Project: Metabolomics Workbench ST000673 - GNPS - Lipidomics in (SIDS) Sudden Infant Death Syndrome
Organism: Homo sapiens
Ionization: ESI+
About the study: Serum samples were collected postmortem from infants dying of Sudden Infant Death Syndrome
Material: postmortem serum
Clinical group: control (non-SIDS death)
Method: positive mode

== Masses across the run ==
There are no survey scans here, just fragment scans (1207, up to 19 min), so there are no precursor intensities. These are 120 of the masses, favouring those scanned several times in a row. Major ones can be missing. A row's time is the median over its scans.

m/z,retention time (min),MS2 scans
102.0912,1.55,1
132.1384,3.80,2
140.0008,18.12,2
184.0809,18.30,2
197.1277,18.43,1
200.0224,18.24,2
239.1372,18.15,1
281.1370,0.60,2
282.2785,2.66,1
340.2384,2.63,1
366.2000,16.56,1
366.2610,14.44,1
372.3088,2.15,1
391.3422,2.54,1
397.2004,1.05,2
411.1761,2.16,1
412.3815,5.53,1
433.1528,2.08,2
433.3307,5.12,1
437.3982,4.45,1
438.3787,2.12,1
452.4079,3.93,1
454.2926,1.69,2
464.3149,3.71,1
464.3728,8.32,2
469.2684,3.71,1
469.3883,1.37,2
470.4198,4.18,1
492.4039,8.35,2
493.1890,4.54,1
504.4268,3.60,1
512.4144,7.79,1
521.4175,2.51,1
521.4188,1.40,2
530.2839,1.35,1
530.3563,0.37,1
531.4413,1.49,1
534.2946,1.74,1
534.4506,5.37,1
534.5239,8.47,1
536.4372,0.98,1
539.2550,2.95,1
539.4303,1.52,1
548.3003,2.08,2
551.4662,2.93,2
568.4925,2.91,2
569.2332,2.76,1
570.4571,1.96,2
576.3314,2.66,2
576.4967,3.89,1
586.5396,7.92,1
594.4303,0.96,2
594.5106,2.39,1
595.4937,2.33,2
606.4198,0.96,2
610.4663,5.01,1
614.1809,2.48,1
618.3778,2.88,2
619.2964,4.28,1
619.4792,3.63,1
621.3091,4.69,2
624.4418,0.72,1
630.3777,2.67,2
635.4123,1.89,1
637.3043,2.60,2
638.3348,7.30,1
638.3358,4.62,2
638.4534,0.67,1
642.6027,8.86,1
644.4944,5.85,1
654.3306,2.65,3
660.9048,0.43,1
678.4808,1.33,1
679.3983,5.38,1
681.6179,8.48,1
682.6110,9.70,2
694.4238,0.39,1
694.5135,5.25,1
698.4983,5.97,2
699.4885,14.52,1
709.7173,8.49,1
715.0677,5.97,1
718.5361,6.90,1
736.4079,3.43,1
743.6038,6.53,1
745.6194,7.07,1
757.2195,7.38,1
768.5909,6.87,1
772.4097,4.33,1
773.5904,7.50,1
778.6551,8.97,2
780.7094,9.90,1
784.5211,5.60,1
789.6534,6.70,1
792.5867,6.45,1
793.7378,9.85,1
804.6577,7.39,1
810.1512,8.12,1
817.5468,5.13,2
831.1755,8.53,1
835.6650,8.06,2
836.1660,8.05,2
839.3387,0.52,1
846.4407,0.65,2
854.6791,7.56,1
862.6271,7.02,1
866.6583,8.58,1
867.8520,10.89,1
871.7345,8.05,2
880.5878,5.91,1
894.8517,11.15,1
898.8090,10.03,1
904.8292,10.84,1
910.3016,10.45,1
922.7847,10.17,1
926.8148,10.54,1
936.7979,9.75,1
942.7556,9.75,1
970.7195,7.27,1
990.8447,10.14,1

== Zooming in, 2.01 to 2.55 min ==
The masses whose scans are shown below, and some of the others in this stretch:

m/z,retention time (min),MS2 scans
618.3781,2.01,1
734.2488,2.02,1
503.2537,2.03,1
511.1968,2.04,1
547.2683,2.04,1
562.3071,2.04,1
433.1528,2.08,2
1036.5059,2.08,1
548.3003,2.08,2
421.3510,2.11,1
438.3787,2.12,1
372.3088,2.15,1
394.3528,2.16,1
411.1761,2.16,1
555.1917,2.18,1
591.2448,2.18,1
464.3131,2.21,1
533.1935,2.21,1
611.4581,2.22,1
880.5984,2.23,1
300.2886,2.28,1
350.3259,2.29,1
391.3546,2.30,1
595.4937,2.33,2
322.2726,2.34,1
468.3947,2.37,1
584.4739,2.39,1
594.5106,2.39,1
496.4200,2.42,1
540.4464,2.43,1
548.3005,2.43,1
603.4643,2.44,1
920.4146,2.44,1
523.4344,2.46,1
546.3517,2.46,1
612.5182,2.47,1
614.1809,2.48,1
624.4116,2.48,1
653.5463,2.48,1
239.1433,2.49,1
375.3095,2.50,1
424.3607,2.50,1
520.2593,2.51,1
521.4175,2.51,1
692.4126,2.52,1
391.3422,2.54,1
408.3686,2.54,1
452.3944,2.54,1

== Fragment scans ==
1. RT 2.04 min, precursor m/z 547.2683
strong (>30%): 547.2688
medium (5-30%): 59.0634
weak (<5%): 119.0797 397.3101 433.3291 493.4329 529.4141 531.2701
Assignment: Tentative composition C25H45N2O7P2+. This ion alone may not settle the call.

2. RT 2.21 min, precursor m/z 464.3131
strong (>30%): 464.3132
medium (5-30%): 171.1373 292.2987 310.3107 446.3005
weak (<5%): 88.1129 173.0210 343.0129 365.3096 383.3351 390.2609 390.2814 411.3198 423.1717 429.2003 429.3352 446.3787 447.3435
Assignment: Probably LPE O-18:2, C23H46NO6P, as [M+H]+. Estimated probability 0.85.
Assigned peaks: 88.1129 = C5H14N+; 171.1373 = C10H19O2+; 173.0210 = C3H10O6P+; 292.2987 = C20H38N+; 310.3107 = C20H40NO+; 446.3005 = C23H45NO5P+; 464.3132 = C23H47NO6P+ (precursor)

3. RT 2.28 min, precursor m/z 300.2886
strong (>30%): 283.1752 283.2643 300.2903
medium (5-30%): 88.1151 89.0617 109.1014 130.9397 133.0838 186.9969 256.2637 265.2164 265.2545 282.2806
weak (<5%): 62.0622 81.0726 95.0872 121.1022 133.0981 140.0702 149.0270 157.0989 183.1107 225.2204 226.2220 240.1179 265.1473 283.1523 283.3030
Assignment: [M+H]+ of C18H37NO2; a weak lead is Palmitoylethanolamide, CCCCCCCCCCCCCCCC(=O)NCCO or something close to it. Estimated probability 0.52.
Assigned peaks: 109.1014 = C8H13+; 121.1022 = C9H13+; 225.2204 = C15H29O+; 256.2637 = C16H34NO+; 282.2806 = C18H36NO+; 283.2643 = C18H35O2+; 300.2903 = C18H38NO2+ (precursor)

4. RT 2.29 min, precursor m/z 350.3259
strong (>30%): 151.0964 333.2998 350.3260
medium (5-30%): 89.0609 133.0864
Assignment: [M+NH4]+ of C19H40O4; a weak lead is 2-[2-(2-tridecoxyethoxy)ethoxy]ethanol, CCCCCCCCCCCCCOCCOCCOCCO or something close to it. Estimated probability 0.51.
Assigned peaks: 151.0964 = C6H15O4+; 333.2998 = C19H41O4+; 350.3260 = C19H44NO4+ (precursor)

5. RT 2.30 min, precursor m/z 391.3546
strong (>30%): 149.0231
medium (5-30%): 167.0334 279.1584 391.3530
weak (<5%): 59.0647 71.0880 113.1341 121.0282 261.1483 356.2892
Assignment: Tentative composition C21H47N2O4+. This ion alone may not settle the call.

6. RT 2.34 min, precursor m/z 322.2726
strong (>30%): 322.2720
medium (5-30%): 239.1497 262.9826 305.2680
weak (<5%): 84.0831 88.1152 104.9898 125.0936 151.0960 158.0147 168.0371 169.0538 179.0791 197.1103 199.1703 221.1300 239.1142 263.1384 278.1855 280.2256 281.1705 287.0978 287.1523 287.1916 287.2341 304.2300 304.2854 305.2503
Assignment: Elutes with scan 3, and the two masses fit one molecule, C18H37NO2, as [M+H]+ there and [M+Na]+ here. So this ion is probably C18H37NNaO2+.

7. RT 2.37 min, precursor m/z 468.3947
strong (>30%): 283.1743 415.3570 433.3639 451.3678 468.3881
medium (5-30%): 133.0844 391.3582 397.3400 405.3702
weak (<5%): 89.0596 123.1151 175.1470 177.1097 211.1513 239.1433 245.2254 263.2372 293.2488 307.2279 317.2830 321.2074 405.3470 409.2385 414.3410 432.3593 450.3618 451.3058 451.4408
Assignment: Losses from the precursor: NH3 to 451.3678. Fragments with one fitting formula: 89.0596 C4H9O2+.

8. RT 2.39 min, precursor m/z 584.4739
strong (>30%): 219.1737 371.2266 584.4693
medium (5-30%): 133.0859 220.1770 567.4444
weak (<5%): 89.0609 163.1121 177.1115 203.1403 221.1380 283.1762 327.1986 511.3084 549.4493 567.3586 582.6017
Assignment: [M+NH4]+ of C30H62O9; probably CCCCCCCCCCCCCCOCCOCCOCCOCCOCCOCCOCCOCCO or a near isomer. Estimated probability 0.73. Class: Organooxygen compounds.
Assigned peaks: 133.0859 = C6H13O3+; 177.1115 = C8H17O4+; 219.1737 = C15H23O+; 221.1380 = C10H21O5+; 371.2266 = C16H35O9+; 567.4444 = C30H63O9+; 584.4693 = C30H66NO9+ (precursor)

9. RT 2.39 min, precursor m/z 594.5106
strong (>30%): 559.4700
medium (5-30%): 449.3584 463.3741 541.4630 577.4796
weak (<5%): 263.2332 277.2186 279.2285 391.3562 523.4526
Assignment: Likely formula C36H64O5 ([M+NH4]+, ion C36H68NO5+). Estimated probability 0.85.
Assigned peaks: 523.4526 = C36H59O2+; 541.4630 = C36H61O3+; 559.4700 = C36H63O4+; 577.4796 = C36H65O5+

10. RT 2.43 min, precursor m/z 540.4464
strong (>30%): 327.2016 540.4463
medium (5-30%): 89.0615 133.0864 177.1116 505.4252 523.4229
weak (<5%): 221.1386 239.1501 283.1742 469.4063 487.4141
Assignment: Likely formula C28H58O8 ([M+NH4]+, ion C28H62NO8+). Estimated probability 0.86.
Assigned peaks: 283.1742 = C12H27O7+; 327.2016 = C14H31O8+; 523.4229 = C28H59O8+; 540.4463 = C28H62NO8+ (precursor)
Possible structures for C28H58O8 [M+NH4]+ (probability): CCCCCCCCCCCCCCOCCOCCOCCOCCOCCOCCOCCO, p=0.26; CCCCCCCCCCCCC(C)OCCOCCOCCOCCOCCOCCOCCO (in silico), p=0.06; something else, p=0.68

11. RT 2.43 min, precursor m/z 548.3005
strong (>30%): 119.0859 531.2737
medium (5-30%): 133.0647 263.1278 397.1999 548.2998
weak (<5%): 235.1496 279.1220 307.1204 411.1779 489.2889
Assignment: Likely formula C33H38O6 ([M+NH4]+, ion C33H42NO6+). Estimated probability 0.90.
Assigned peaks: 119.0859 = C9H11+; 133.0647 = C9H9O+; 263.1278 = C15H19O4+; 397.1999 = C24H29O5+; 411.1779 = C24H27O6+; 531.2737 = C33H39O6+; 548.2998 = C33H42NO6+ (precursor)

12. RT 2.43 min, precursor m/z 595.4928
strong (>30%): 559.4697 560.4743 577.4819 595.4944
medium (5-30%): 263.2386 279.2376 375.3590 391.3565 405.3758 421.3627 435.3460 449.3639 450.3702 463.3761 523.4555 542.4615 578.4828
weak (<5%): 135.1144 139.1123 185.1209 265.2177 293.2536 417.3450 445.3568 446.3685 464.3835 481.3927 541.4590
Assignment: Tentative composition C36H67O6+. This scan alone may not settle the call. Estimated probability 0.75.
Assigned peaks: 263.2386 = C18H31O+; 391.3565 = C26H47O2+; 435.3460 = C27H47O4+; 449.3639 = C28H49O4+; 463.3761 = C29H51O4+; 541.4590 = C36H61O3+; 559.4697 = C36H63O4+; 577.4819 = C36H65O5+; 595.4944 = C36H67O6+ (precursor)

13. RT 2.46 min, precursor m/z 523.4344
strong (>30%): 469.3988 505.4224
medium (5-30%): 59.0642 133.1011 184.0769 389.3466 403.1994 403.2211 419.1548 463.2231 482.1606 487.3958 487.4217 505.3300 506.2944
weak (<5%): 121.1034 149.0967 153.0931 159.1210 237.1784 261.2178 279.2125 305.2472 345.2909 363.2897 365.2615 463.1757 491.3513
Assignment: Tentative composition C32H59O5+.

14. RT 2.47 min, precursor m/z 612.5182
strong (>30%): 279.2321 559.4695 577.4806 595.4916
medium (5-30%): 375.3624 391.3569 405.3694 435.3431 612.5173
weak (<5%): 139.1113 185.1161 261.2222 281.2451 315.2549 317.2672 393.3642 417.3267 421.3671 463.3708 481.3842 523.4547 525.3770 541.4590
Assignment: Likely formula C36H66O6 ([M+NH4]+, ion C36H70NO6+). Estimated probability 0.86.
Assigned peaks: 279.2321 = C18H31O2+; 317.2672 = C18H37O4+; 375.3624 = C26H47O+; 391.3569 = C26H47O2+; 421.3671 = C27H49O3+; 541.4590 = C36H61O3+; 559.4695 = C36H63O4+; 577.4806 = C36H65O5+; 595.4916 = C36H67O6+; 612.5173 = C36H70NO6+ (precursor)

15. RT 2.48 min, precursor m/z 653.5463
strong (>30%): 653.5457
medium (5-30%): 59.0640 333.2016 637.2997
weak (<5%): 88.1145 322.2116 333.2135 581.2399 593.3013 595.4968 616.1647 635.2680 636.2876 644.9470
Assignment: The ion is C38H73N2O6+. This ion alone may not settle the call.

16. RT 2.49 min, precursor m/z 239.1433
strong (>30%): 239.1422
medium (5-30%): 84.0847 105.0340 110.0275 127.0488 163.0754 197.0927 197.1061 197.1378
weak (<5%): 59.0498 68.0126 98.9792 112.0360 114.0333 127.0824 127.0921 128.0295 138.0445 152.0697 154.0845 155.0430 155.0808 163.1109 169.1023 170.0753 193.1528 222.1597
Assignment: Fragments with one fitting formula: 169.1023 C13H13+, 59.0498 C3H7O+.

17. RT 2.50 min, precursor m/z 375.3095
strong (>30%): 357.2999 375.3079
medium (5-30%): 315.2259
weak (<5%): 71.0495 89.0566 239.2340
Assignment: Likely formula C21H42O5 ([M+H]+, ion C21H43O5+). This scan alone may not settle the call. Estimated probability 0.92.
Assigned peaks: 357.2999 = C21H41O4+; 375.3079 = C21H43O5+ (precursor)
Possible structures for C21H42O5 [M+H]+ (probability): [3-hydroxy-2,2-bis(hydroxymethyl)propyl] hexadecanoate, CCCCCCCCCCCCCCCC(=O)OCC(CO)(CO)CO, p=0.18; something else, p=0.82

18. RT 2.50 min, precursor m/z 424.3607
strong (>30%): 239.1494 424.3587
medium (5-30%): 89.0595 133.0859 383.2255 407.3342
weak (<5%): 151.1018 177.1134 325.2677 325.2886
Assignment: Losses from the precursor: NH3 to 407.3342. Fragments with one fitting formula: 89.0595 C4H9O2+.

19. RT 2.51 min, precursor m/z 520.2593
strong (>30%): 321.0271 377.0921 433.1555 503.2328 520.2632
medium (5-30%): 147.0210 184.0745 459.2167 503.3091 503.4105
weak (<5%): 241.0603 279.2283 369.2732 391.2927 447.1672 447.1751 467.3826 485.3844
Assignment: Losses from the precursor: NH3 to 503.2328.

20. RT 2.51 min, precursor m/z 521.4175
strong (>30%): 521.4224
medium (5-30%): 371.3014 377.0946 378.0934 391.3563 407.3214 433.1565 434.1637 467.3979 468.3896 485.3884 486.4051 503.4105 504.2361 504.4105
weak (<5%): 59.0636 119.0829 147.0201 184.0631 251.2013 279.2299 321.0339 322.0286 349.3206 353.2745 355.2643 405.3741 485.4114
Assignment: Tentative composition C32H57O5+. This scan alone may not settle the call.

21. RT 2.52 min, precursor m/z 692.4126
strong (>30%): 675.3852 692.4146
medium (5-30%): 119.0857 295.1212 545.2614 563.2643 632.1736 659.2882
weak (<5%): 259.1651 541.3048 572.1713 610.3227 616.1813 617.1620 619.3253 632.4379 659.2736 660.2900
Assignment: Losses from the precursor: NH3 to 675.3852. Fragments with one fitting formula: 119.0857 C9H11+.

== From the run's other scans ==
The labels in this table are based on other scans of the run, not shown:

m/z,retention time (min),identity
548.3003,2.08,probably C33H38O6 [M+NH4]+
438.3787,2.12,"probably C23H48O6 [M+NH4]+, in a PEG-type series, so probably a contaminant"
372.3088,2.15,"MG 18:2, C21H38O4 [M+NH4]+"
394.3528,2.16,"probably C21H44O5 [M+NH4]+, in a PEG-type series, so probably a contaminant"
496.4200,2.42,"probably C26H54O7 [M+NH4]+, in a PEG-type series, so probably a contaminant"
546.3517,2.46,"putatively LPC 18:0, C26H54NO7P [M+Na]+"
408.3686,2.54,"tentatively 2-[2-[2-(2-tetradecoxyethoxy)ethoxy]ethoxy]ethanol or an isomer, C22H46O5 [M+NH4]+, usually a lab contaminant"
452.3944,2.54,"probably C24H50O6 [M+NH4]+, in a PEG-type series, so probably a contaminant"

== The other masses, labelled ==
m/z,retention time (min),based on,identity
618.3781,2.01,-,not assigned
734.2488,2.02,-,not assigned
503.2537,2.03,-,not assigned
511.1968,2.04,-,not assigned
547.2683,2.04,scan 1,tentatively C25H45N2O7P2+
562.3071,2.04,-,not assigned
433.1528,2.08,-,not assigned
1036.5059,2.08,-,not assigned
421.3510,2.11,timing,"probably [M+H]+ of the molecule that gives 438.3787 (C23H48O6), in a PEG-type series, so probably a contaminant"
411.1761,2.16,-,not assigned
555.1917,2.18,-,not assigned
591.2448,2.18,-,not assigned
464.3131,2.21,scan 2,"likely LPE O-18:2, C23H46NO6P [M+H]+"
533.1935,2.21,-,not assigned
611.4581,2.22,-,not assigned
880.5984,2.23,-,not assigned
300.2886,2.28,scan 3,"tentatively Palmitoylethanolamide or an isomer, C18H37NO2 [M+H]+"
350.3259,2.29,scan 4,"tentatively 2-[2-(2-tridecoxyethoxy)ethoxy]ethanol or an isomer, C19H40O4 [M+NH4]+, usually a lab contaminant"
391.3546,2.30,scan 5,tentatively C21H47N2O4+
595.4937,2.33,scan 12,tentatively C36H67O6+
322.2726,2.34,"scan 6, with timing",probably [M+Na]+ of the molecule that gives 300.2886 (tentatively Palmitoylethanolamide or an isomer)
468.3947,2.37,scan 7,not assigned
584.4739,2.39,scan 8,"likely CCCCCCCCCCCCCCOCCOCCOCCOCCOCCOCCOCCOCCO or an isomer, C30H62O9 [M+NH4]+, usually a lab contaminant"
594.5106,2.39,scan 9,probably C36H64O5 [M+NH4]+
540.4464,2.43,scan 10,"probably C28H58O8 [M+NH4]+, in a PEG-type series, so probably a contaminant"
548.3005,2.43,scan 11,probably C33H38O6 [M+NH4]+
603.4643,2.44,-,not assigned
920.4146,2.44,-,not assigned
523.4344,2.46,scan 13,tentatively C32H59O5+
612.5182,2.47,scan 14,probably C36H66O6 [M+NH4]+
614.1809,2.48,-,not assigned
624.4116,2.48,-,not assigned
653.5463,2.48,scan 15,probably C38H73N2O6+
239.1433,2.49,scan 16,not assigned
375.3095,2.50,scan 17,probably C21H42O5 [M+H]+
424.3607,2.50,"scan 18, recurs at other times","not assigned (perhaps background, or a peak's tail)"
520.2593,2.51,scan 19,not assigned
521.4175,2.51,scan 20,tentatively C32H57O5+
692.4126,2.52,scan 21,not assigned
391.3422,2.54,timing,"probably [M+H]+ of the molecule that gives 408.3686 (C22H46O5), usually a lab contaminant"

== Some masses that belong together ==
- At 2.12 min, 2 masses probably come from one molecule, C23H48O6, in a PEG-type series, so probably a contaminant: 438.3787 [M+NH4]+ and 421.3510 [M+H]+.
- At 2.28 min, 2 masses probably come from one molecule, tentatively Palmitoylethanolamide or an isomer (C18H37NO2): 300.2886 [M+H]+ and 322.2726 [M+Na]+.
- At 2.54 min, 2 masses probably come from one molecule, tentatively 2-[2-[2-(2-tetradecoxyethoxy)ethoxy]ethoxy]ethanol or an isomer (C22H46O5), usually a lab contaminant: 408.3686 [M+NH4]+ and 391.3422 [M+H]+.